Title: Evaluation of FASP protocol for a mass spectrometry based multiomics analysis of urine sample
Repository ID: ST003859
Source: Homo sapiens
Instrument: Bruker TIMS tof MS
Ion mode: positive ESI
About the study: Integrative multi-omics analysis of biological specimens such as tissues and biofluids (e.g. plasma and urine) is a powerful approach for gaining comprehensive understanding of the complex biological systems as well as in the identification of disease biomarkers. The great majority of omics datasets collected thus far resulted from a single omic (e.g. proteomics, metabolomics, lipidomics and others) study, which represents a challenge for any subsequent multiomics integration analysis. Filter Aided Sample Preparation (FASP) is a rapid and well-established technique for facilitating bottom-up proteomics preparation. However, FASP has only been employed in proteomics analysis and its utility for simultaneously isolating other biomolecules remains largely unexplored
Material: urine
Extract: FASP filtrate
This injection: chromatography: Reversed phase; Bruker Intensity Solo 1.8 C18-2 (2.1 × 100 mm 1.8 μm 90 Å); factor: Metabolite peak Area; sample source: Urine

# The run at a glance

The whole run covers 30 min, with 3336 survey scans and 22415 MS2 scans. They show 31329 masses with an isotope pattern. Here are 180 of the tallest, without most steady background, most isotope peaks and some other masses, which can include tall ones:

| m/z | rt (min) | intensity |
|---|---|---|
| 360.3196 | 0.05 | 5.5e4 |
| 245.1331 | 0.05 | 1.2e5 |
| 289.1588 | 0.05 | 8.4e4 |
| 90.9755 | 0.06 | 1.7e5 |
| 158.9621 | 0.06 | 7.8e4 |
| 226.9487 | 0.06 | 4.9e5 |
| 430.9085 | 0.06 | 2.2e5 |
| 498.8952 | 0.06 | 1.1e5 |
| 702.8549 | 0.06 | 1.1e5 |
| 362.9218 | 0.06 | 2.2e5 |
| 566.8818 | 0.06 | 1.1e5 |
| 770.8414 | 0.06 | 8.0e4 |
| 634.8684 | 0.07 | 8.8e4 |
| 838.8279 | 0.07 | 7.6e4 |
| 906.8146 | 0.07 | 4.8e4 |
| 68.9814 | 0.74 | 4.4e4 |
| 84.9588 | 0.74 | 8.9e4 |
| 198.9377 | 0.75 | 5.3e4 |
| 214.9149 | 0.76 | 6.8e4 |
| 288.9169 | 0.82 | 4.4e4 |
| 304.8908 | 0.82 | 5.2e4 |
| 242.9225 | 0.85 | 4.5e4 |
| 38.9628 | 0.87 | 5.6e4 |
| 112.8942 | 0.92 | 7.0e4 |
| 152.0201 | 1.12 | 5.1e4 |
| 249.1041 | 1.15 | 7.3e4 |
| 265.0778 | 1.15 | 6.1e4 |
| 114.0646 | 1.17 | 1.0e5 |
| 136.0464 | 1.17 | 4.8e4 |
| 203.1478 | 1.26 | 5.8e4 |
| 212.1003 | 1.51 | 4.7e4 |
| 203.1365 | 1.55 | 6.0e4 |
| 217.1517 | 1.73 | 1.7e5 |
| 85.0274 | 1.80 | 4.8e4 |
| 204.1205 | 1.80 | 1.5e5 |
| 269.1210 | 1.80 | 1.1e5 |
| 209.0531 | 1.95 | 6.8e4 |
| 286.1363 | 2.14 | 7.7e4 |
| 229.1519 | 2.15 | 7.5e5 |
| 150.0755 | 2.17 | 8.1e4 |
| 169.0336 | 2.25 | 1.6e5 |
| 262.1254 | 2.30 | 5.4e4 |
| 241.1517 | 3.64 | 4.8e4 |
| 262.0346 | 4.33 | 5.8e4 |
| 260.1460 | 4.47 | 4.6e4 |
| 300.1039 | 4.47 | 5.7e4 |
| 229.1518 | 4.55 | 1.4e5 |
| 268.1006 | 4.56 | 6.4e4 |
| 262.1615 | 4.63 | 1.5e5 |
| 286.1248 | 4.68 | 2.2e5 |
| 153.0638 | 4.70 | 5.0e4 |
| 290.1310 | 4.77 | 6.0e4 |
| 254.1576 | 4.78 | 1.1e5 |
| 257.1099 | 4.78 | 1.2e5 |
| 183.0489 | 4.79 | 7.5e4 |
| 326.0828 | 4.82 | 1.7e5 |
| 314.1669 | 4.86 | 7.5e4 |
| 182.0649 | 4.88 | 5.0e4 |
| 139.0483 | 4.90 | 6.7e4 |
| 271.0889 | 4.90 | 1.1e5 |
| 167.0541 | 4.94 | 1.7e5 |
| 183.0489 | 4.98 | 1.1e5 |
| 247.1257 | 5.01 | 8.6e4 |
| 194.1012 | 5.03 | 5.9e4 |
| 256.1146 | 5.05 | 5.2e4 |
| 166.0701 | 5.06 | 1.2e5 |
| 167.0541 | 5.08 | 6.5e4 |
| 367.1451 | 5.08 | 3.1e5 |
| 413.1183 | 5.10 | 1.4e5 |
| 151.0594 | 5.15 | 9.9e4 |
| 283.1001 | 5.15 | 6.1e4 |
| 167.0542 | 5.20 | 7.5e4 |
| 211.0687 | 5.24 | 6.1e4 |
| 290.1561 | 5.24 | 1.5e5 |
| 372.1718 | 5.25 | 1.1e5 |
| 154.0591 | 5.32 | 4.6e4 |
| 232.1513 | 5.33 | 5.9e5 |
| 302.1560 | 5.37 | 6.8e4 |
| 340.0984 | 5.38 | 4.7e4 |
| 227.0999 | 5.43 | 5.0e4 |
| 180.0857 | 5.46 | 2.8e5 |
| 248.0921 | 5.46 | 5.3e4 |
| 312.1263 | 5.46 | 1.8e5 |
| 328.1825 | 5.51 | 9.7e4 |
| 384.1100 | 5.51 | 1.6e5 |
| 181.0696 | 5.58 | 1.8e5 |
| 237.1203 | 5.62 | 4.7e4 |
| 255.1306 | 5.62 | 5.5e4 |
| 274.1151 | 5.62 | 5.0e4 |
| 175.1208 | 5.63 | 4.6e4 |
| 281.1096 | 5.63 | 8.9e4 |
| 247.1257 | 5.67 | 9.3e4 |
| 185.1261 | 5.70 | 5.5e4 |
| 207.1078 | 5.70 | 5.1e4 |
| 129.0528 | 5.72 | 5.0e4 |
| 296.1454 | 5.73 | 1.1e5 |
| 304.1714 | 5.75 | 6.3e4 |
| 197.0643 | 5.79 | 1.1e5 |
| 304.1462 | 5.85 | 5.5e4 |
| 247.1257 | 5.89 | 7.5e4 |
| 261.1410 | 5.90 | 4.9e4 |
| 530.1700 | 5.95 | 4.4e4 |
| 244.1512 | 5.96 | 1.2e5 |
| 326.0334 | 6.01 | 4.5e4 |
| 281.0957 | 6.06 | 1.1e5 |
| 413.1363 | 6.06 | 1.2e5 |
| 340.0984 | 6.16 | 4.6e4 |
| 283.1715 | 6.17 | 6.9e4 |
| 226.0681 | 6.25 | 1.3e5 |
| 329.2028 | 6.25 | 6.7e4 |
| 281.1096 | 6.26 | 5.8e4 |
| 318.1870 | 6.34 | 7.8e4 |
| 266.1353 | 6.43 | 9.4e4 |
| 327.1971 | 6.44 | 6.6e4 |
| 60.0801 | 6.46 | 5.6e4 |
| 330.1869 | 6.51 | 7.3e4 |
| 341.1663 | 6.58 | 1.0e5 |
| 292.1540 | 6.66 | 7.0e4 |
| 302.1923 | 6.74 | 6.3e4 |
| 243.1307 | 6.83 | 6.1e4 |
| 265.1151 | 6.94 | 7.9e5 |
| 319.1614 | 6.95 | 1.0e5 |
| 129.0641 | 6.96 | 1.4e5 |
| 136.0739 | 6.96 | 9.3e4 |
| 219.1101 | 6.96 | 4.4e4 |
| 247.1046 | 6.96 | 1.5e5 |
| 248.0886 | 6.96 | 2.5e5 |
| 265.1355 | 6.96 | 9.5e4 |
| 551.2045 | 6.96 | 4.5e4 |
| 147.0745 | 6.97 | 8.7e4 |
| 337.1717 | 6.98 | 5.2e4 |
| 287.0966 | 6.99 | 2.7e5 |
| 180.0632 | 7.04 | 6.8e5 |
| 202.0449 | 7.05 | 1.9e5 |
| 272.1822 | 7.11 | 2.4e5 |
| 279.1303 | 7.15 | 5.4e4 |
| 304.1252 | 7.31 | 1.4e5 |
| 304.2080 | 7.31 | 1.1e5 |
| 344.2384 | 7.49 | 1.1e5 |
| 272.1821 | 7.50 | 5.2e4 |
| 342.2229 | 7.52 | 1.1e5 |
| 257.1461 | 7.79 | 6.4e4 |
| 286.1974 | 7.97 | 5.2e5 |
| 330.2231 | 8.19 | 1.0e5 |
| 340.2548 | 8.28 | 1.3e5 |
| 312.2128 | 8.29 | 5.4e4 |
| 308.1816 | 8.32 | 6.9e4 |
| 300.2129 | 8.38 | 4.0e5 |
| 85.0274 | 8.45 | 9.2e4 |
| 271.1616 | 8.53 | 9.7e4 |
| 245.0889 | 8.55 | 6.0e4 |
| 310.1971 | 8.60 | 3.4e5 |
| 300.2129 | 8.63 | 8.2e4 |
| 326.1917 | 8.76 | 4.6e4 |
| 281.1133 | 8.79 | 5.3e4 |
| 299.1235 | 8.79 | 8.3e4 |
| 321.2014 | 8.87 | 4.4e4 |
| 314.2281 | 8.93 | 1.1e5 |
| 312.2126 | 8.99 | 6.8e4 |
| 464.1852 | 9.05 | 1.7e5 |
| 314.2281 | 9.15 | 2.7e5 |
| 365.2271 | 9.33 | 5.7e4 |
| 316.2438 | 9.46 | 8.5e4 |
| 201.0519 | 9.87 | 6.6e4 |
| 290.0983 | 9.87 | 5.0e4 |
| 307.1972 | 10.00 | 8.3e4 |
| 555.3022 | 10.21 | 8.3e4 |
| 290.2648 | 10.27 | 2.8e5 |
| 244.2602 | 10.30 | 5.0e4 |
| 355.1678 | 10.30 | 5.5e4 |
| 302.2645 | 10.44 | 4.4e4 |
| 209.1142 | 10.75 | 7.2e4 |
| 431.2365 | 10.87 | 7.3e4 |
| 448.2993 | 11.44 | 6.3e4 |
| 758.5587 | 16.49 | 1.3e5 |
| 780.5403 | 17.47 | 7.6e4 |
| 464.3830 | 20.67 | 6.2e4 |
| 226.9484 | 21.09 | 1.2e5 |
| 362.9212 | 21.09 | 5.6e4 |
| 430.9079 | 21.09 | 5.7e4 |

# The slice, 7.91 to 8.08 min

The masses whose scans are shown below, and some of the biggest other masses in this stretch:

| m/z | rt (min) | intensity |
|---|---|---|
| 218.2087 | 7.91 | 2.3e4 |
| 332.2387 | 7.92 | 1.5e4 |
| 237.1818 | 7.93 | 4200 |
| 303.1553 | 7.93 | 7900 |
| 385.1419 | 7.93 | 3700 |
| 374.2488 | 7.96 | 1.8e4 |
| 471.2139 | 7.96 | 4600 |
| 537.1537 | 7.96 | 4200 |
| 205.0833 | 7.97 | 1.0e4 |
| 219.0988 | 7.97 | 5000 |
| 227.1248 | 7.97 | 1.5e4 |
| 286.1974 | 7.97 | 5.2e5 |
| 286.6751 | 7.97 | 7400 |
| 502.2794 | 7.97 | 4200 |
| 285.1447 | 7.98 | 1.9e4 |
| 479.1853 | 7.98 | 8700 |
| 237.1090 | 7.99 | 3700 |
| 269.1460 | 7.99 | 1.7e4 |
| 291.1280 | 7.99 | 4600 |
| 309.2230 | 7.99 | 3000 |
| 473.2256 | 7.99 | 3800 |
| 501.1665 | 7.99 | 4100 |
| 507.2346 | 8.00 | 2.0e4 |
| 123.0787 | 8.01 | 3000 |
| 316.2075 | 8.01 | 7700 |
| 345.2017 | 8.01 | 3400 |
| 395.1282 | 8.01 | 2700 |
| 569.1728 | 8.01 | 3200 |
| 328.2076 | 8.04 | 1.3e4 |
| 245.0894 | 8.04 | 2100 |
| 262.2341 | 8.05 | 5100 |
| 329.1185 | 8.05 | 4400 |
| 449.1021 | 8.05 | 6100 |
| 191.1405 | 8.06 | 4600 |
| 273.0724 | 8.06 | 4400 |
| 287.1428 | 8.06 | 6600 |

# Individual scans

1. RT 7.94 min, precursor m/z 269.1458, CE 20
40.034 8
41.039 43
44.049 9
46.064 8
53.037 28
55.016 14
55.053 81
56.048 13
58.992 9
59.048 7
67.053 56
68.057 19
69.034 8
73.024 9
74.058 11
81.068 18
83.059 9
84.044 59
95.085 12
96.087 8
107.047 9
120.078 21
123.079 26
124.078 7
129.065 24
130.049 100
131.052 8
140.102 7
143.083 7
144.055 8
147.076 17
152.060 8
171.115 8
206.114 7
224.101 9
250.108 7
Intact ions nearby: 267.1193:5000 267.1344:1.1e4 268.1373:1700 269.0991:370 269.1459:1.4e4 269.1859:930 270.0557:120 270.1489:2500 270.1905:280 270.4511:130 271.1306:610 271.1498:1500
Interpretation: Ion C13H21N2O4+, likely [M+H]+ of C13H20N2O4; structure open. Likely class: Carboxylic acids and derivatives.
Peaks: 41.039 = C3H5+ | 44.049 = C2H6N+ | 46.064 = C2H8N+ | 53.037 = C4H5+ | 55.016 = C3H3O+ | 55.053 = C4H7+ | 56.048 = C3H6N+ | 59.048 = C3H7O+ | 67.053 = C5H7+ | 69.034 = C4H5O+ | 74.058 = C3H8NO+ | 81.068 = C6H9+ | 83.059 = C4H7N2+ | 84.044 = C4H6NO+ | 95.085 = C7H11+ | 107.047 = C7H7O+ | 123.079 = C8H11O+ | 129.065 = C5H9N2O2+ | 130.049 = C5H8NO3+ | 143.083 = C11H11+ | 147.076 = C5H11N2O3+

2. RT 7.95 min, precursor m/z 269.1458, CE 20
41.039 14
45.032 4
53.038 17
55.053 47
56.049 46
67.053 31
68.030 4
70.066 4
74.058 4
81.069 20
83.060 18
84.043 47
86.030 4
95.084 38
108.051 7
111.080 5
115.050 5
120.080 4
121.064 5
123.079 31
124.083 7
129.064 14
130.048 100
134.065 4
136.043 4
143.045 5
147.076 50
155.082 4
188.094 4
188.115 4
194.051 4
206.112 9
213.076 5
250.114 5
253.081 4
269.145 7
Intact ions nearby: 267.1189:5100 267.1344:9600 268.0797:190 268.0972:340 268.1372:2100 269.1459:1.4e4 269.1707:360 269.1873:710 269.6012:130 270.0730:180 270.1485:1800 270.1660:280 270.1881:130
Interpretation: Ion C13H21N2O4+, likely [M+H]+ of C13H20N2O4; structure open. Likely class: Carboxylic acids and derivatives.
Peaks: 41.039 = C3H5+ | 45.032 = C2H5O+ | 53.038 = C4H5+ | 55.053 = C4H7+ | 56.049 = C3H6N+ | 67.053 = C5H7+ | 74.058 = C3H8NO+ | 81.069 = C6H9+ | 83.060 = C4H7N2+ | 84.043 = C4H6NO+ | 95.084 = C7H11+ | 111.080 = C7H11O+ | 115.050 = C4H7N2O2+ | 120.080 = C8H10N+ | 121.064 = C8H9O+ | 123.079 = C8H11O+ | 129.064 = C5H9N2O2+ | 130.048 = C5H8NO3+ | 143.045 = C5H7N2O3+ | 147.076 = C5H11N2O3+

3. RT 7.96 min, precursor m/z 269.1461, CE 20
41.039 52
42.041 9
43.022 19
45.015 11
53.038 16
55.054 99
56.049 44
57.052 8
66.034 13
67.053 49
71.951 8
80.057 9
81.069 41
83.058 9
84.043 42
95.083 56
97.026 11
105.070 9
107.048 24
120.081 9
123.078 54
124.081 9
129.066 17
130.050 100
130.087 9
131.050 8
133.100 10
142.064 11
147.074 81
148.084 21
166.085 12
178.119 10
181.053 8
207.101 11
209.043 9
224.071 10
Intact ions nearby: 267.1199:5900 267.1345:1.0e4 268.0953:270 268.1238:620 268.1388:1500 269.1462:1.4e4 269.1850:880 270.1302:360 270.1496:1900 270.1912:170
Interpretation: Ion C13H21N2O4+, likely [M+H]+ of C13H20N2O4; structure open. Likely class: Carboxylic acids and derivatives.
Peaks: 41.039 = C3H5+ | 53.038 = C4H5+ | 55.054 = C4H7+ | 56.049 = C3H6N+ | 66.034 = C4H4N+ | 67.053 = C5H7+ | 81.069 = C6H9+ | 83.058 = C4H7N2+ | 84.043 = C4H6NO+ | 95.083 = C7H11+ | 97.026 = C5H5O2+ | 105.070 = C8H9+ | 107.048 = C7H7O+ | 120.081 = C8H10N+ | 123.078 = C8H11O+ | 129.066 = C5H9N2O2+ | 130.050 = C5H8NO3+ | 130.087 = C6H12NO2+ | 133.100 = C10H13+ | 142.064 = C10H8N+ | 147.074 = C5H11N2O3+ | 166.085 = C9H12NO2+ | 207.101 = C12H15O3+ (loss of CH6N2O)

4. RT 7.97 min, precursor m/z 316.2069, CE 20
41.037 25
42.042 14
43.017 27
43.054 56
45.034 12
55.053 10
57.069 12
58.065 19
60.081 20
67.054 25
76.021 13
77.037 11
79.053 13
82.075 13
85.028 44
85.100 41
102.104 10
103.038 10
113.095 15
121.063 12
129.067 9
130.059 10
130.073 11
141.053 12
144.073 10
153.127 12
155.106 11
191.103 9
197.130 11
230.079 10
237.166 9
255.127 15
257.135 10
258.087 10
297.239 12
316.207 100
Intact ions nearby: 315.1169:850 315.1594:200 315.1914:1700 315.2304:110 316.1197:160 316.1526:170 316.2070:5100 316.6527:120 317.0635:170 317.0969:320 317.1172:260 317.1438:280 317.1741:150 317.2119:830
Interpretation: Ion formula probably C16H30NO5+. This scan alone may not settle the call.
Peaks: 41.037 = C3H5+ | 43.017 = C2H3O+ | 43.054 = C3H7+ | 45.034 = C2H5O+ | 55.053 = C4H7+ | 57.069 = C4H9+ | 58.065 = C3H8N+ | 60.081 = C3H10N+ | 67.054 = C5H7+ | 77.037 = C6H5+ | 79.053 = C6H7+ | 85.028 = C4H5O2+ | 85.100 = C6H13+ | 103.038 = C4H7O3+ | 113.095 = C7H13O+ | 121.063 = C8H9O+ | 129.067 = C10H9+ | 141.053 = C7H9O3+ | 153.127 = C10H17O+ | 155.106 = C9H15O2+ | 197.130 = C15H17+ | 237.166 = C11H25O5+ (loss of C5H5N) | 257.135 = C13H21O5+ (loss of C3H9N) | 316.207 = C16H30NO5+ precursor

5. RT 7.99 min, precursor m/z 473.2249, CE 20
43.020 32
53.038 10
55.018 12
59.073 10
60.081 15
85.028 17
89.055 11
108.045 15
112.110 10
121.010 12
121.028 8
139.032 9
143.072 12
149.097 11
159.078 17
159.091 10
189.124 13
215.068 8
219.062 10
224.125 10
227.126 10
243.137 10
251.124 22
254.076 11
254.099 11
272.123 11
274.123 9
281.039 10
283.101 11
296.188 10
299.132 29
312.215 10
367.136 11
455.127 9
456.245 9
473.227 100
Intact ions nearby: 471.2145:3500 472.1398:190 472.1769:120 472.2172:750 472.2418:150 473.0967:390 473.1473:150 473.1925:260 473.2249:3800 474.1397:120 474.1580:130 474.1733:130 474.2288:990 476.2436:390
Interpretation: Fragments with one fitting formula: 112.110 C7H14N+, 60.081 C3H10N+, 55.018 C3H3O+.

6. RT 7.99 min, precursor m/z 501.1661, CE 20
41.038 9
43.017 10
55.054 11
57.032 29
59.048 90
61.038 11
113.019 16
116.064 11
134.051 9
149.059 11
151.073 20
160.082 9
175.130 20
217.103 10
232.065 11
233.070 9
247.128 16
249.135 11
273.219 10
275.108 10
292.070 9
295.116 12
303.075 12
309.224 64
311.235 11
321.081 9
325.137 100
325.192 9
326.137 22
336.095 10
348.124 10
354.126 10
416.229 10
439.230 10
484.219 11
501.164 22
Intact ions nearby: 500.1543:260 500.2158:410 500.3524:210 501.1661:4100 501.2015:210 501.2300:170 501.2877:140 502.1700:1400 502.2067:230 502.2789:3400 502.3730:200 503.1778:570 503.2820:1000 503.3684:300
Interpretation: Ion C24H30NaO10+, likely [M+Na]+ of C24H30O10; structure open. Another ion of the same compound would help confirm this.
Peaks: 41.038 = C3H5+ | 43.017 = C2H3O+ | 55.054 = C4H7+ | 57.032 = C3H5O+ | 59.048 = C3H7O+ | 113.019 = C3H6NaO3+ | 149.059 = C9H9O2+ | 151.073 = C7H12NaO2+ | 175.130 = C9H19O3+ | 217.103 = C8H18NaO5+ | 247.128 = C13H20NaO3+ | 325.137 = C18H22NaO4+

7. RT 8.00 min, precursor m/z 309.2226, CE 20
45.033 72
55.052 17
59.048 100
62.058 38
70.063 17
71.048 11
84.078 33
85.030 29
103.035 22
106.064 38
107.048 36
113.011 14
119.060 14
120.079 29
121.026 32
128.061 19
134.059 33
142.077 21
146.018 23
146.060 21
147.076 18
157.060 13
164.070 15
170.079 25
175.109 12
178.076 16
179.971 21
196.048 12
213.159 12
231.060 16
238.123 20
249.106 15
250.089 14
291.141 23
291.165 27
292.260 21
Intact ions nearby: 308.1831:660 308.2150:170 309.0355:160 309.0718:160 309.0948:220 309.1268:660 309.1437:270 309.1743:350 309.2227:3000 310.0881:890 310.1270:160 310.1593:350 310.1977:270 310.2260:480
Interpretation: Fragments with one fitting formula: 70.063 C4H8N+, 62.058 C2H8NO+, 59.048 C3H7O+, 55.052 C4H7+, 45.033 C2H5O+. Commonly read as 70.063 (proline immonium), though other structures fit.

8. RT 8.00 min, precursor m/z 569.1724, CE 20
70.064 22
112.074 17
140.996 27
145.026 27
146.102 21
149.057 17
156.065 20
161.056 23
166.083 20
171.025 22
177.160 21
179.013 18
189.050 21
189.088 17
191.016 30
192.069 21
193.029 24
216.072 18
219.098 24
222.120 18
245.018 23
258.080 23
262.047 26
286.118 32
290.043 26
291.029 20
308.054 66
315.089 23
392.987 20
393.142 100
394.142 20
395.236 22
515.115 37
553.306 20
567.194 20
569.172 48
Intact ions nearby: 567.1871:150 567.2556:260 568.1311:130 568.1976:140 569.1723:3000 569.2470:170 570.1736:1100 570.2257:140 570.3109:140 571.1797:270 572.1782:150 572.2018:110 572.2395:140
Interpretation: Neutral losses: C6H8O6 to 393.142. Fragments with one fitting formula: 70.064 C4H8N+. Commonly read as 70.064 (proline immonium), though other structures fit.

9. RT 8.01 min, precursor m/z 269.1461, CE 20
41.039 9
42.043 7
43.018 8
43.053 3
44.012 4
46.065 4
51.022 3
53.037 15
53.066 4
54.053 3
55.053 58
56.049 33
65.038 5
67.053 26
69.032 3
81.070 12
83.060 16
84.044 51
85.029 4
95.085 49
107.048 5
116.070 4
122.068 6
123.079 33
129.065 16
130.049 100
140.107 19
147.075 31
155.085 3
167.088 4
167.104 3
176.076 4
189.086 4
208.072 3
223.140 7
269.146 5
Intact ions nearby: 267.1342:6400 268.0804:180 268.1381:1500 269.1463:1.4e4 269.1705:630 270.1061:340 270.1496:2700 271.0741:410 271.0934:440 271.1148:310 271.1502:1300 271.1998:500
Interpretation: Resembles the [M+H]+ spectrum of FA 10:3 amide of glutamine (m/z 295.1652); the precursor differs by -C2H2. Ion C13H21N2O4+, neutral C13H20N2O4. The formula is firmer than the structure.
Peaks: 41.039 = C3H5+ | 53.037 = C4H5+ | 55.053 = C4H7+ | 65.038 = C5H5+ | 67.053 = C5H7+ | 69.032 = C4H5O+ | 81.070 = C6H9+ | 83.060 = C4H7N2+ | 84.044 = C4H6NO+ | 95.085 = C7H11+ | 107.048 = C7H7O+ | 123.079 = C8H11O+ | 129.065 = C5H9N2O2+ | 130.049 = C5H8NO3+ | 140.107 = C8H14NO+ | 147.075 = C5H11N2O3+ | 269.146 = C13H21N2O4+ precursor

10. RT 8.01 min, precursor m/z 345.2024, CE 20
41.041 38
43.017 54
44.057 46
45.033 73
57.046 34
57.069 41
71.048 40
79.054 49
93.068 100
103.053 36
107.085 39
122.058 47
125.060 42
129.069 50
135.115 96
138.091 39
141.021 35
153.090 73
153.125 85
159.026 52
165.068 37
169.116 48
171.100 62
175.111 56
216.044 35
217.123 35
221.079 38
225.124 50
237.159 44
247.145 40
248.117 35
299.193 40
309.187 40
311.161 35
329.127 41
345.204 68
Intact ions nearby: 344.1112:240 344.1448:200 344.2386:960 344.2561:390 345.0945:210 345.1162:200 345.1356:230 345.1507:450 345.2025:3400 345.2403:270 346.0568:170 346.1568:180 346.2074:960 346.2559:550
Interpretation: Ion formula probably C21H29O4+. This scan alone may not settle the call.
Peaks: 43.017 = C2H3O+ | 45.033 = C2H5O+ | 57.069 = C4H9+ | 71.048 = C4H7O+ | 79.054 = C6H7+ | 93.068 = C7H9+ | 103.053 = C8H7+ | 107.085 = C8H11+ | 125.060 = C7H9O2+ | 129.069 = C10H9+ | 135.115 = C10H15+ | 153.090 = C9H13O2+ | 153.125 = C10H17O+ | 165.068 = C13H9+ | 171.100 = C9H15O3+ | 175.111 = C12H15O+ | 217.123 = C14H17O2+ | 221.079 = C12H13O4+ | 225.124 = C16H17O+ | 247.145 = C19H19+ | 311.161 = C20H23O3+ | 345.204 = C21H29O4+ precursor

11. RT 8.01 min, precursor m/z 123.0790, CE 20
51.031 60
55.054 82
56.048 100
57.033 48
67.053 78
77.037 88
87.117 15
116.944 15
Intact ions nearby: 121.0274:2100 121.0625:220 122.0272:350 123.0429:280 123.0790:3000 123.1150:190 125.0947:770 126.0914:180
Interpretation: Elutes with scan 1, whose fragments include this mass, so it may be a piece broken off in the ion source. From this scan alone: Ion formula C8H11O+; adduct and structure open. This scan alone may not settle the call.
Peaks: 55.054 = C4H7+ (loss of C4H4O) | 57.033 = C3H5O+ (loss of C5H6) | 67.053 = C5H7+ (loss of C3H4O) | 77.037 = C6H5+ (loss of C2H6O)

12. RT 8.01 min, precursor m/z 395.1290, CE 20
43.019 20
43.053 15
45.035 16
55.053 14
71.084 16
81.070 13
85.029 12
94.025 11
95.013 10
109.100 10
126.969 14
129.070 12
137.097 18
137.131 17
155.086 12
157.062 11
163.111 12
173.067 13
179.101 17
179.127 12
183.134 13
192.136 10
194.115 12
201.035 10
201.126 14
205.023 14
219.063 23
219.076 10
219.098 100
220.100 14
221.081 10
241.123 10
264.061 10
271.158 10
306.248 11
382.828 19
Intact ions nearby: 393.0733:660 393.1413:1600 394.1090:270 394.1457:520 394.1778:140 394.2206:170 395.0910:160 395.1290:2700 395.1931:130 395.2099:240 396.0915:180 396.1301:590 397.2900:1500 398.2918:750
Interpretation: Neutral losses: C6H8O6 to 219.098. Fragments with one fitting formula: 85.029 C4H5O2+, 81.070 C6H9+, 71.084 C5H11+, 55.053 C4H7+, 43.053 C3H7+, 43.019 C2H3O+.

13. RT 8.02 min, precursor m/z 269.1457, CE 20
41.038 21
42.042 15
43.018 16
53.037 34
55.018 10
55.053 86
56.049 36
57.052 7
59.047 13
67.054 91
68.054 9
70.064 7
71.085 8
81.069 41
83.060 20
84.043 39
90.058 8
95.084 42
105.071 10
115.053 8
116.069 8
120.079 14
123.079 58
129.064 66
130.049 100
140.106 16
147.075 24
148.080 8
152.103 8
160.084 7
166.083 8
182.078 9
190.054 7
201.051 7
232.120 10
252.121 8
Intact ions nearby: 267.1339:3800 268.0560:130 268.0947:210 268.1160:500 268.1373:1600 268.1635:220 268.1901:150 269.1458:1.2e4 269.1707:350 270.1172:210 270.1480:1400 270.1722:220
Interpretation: Ion C13H21N2O4+, likely [M+H]+ of C13H20N2O4; structure open. Likely class: Carboxylic acids and derivatives.
Peaks: 41.038 = C3H5+ | 43.018 = C2H3O+ | 53.037 = C4H5+ | 55.018 = C3H3O+ | 55.053 = C4H7+ | 56.049 = C3H6N+ | 59.047 = C3H7O+ | 67.054 = C5H7+ | 70.064 = C4H8N+ | 71.085 = C5H11+ | 81.069 = C6H9+ | 83.060 = C4H7N2+ | 84.043 = C4H6NO+ | 95.084 = C7H11+ | 105.071 = C8H9+ | 115.053 = C9H7+ | 116.069 = C5H10NO2+ | 120.079 = C8H10N+ | 123.079 = C8H11O+ | 129.064 = C5H9N2O2+ | 130.049 = C5H8NO3+ | 140.106 = C8H14NO+ | 147.075 = C5H11N2O3+ | 182.078 = C9H12NO3+ (loss of C4H9NO) | 252.121 = C13H18NO4+ (loss of NH3)

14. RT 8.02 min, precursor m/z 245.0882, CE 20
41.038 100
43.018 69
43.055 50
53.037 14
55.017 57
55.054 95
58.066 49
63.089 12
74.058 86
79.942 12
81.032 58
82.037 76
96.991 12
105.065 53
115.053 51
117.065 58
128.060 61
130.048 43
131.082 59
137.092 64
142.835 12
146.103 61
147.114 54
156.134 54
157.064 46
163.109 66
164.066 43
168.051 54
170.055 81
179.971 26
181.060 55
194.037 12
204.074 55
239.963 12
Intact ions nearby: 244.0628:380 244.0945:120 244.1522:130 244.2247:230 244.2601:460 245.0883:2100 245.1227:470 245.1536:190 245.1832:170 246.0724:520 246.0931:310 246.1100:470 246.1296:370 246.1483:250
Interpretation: Neutral losses: C2H5NO2 to 170.055. Fragments with one fitting formula: 74.058 C3H8NO+, 58.066 C3H8N+, 55.054 C4H7+, 55.017 C3H3O+, 43.055 C3H7+, 43.018 C2H3O+, 41.038 C3H5+.

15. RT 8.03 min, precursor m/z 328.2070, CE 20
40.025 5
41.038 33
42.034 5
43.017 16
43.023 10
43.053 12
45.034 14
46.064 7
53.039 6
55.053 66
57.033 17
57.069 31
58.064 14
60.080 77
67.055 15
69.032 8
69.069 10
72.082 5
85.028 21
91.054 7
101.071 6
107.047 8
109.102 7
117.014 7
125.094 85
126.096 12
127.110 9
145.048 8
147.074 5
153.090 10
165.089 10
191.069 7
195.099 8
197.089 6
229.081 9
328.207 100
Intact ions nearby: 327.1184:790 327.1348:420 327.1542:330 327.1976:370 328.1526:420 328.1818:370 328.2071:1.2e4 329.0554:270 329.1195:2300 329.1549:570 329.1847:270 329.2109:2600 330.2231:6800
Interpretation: Ion formula C17H30NO5+; adduct and structure open. This scan alone may not settle the call.
Peaks: 41.038 = C3H5+ | 42.034 = C2H4N+ | 43.017 = C2H3O+ | 43.053 = C3H7+ | 45.034 = C2H5O+ | 46.064 = C2H8N+ | 53.039 = C4H5+ | 55.053 = C4H7+ | 57.033 = C3H5O+ | 57.069 = C4H9+ | 58.064 = C3H8N+ | 60.080 = C3H10N+ | 67.055 = C5H7+ | 69.032 = C4H5O+ | 69.069 = C5H9+ | 72.082 = C4H10N+ | 85.028 = C4H5O2+ | 91.054 = C7H7+ | 107.047 = C7H7O+ | 109.102 = C8H13+ | 125.094 = C8H13O+ | 127.110 = C8H15O+ | 145.048 = C6H9O4+ | 153.090 = C9H13O2+ | 165.089 = C10H13O2+ | 195.099 = C11H15O3+ | 328.207 = C17H30NO5+ precursor

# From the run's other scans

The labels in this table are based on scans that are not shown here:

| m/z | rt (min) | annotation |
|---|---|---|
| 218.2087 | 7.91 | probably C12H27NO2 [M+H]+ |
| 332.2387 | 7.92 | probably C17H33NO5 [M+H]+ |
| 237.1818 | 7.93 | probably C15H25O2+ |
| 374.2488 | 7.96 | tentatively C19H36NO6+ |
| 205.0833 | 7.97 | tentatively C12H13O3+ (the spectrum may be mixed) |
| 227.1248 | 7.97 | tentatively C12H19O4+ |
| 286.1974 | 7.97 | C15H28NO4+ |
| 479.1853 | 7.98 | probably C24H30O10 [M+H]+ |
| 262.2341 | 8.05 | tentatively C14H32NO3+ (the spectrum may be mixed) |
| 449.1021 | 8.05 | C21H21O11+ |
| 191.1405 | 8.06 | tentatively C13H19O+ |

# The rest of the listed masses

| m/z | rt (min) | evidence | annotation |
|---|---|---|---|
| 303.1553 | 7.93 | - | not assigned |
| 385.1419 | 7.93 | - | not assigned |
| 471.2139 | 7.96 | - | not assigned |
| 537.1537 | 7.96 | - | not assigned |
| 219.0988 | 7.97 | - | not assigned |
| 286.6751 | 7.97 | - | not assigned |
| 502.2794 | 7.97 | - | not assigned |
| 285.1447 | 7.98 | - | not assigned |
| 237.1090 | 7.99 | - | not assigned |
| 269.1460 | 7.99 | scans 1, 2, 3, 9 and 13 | probably C13H20N2O4 [M+H]+ |
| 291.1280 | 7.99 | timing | probably [M+Na]+ of the molecule that gives 269.1460 (C13H20N2O4) |
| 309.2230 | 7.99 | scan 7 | not assigned |
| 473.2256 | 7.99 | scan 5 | not assigned |
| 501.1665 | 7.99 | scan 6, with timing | probably [M+Na]+ of the molecule that gives 479.1853 (C24H30O10) |
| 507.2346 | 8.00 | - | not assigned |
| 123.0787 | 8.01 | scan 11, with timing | C8H11O+, probably an in-source fragment of the molecule that gives 269.1460 (C13H20N2O4) |
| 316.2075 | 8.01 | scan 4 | tentatively C16H30NO5+ |
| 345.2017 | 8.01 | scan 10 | tentatively C21H29O4+ |
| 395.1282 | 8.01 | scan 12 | not assigned |
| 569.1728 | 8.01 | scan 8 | not assigned |
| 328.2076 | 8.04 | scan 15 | probably C17H30NO5+ |
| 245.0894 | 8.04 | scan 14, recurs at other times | not assigned (perhaps background, or a peak's tail) |
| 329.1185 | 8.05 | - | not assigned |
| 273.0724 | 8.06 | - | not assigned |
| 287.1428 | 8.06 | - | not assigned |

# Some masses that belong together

- At 7.98 min, 2 masses probably come from one molecule, C24H30O10: 479.1853 [M+H]+ and 501.1665 [M+Na]+.
- At 7.99 min, 3 masses probably come from one molecule, C13H20N2O4: 269.1460 [M+H]+, 291.1280 [M+Na]+ and 123.0787 fragment.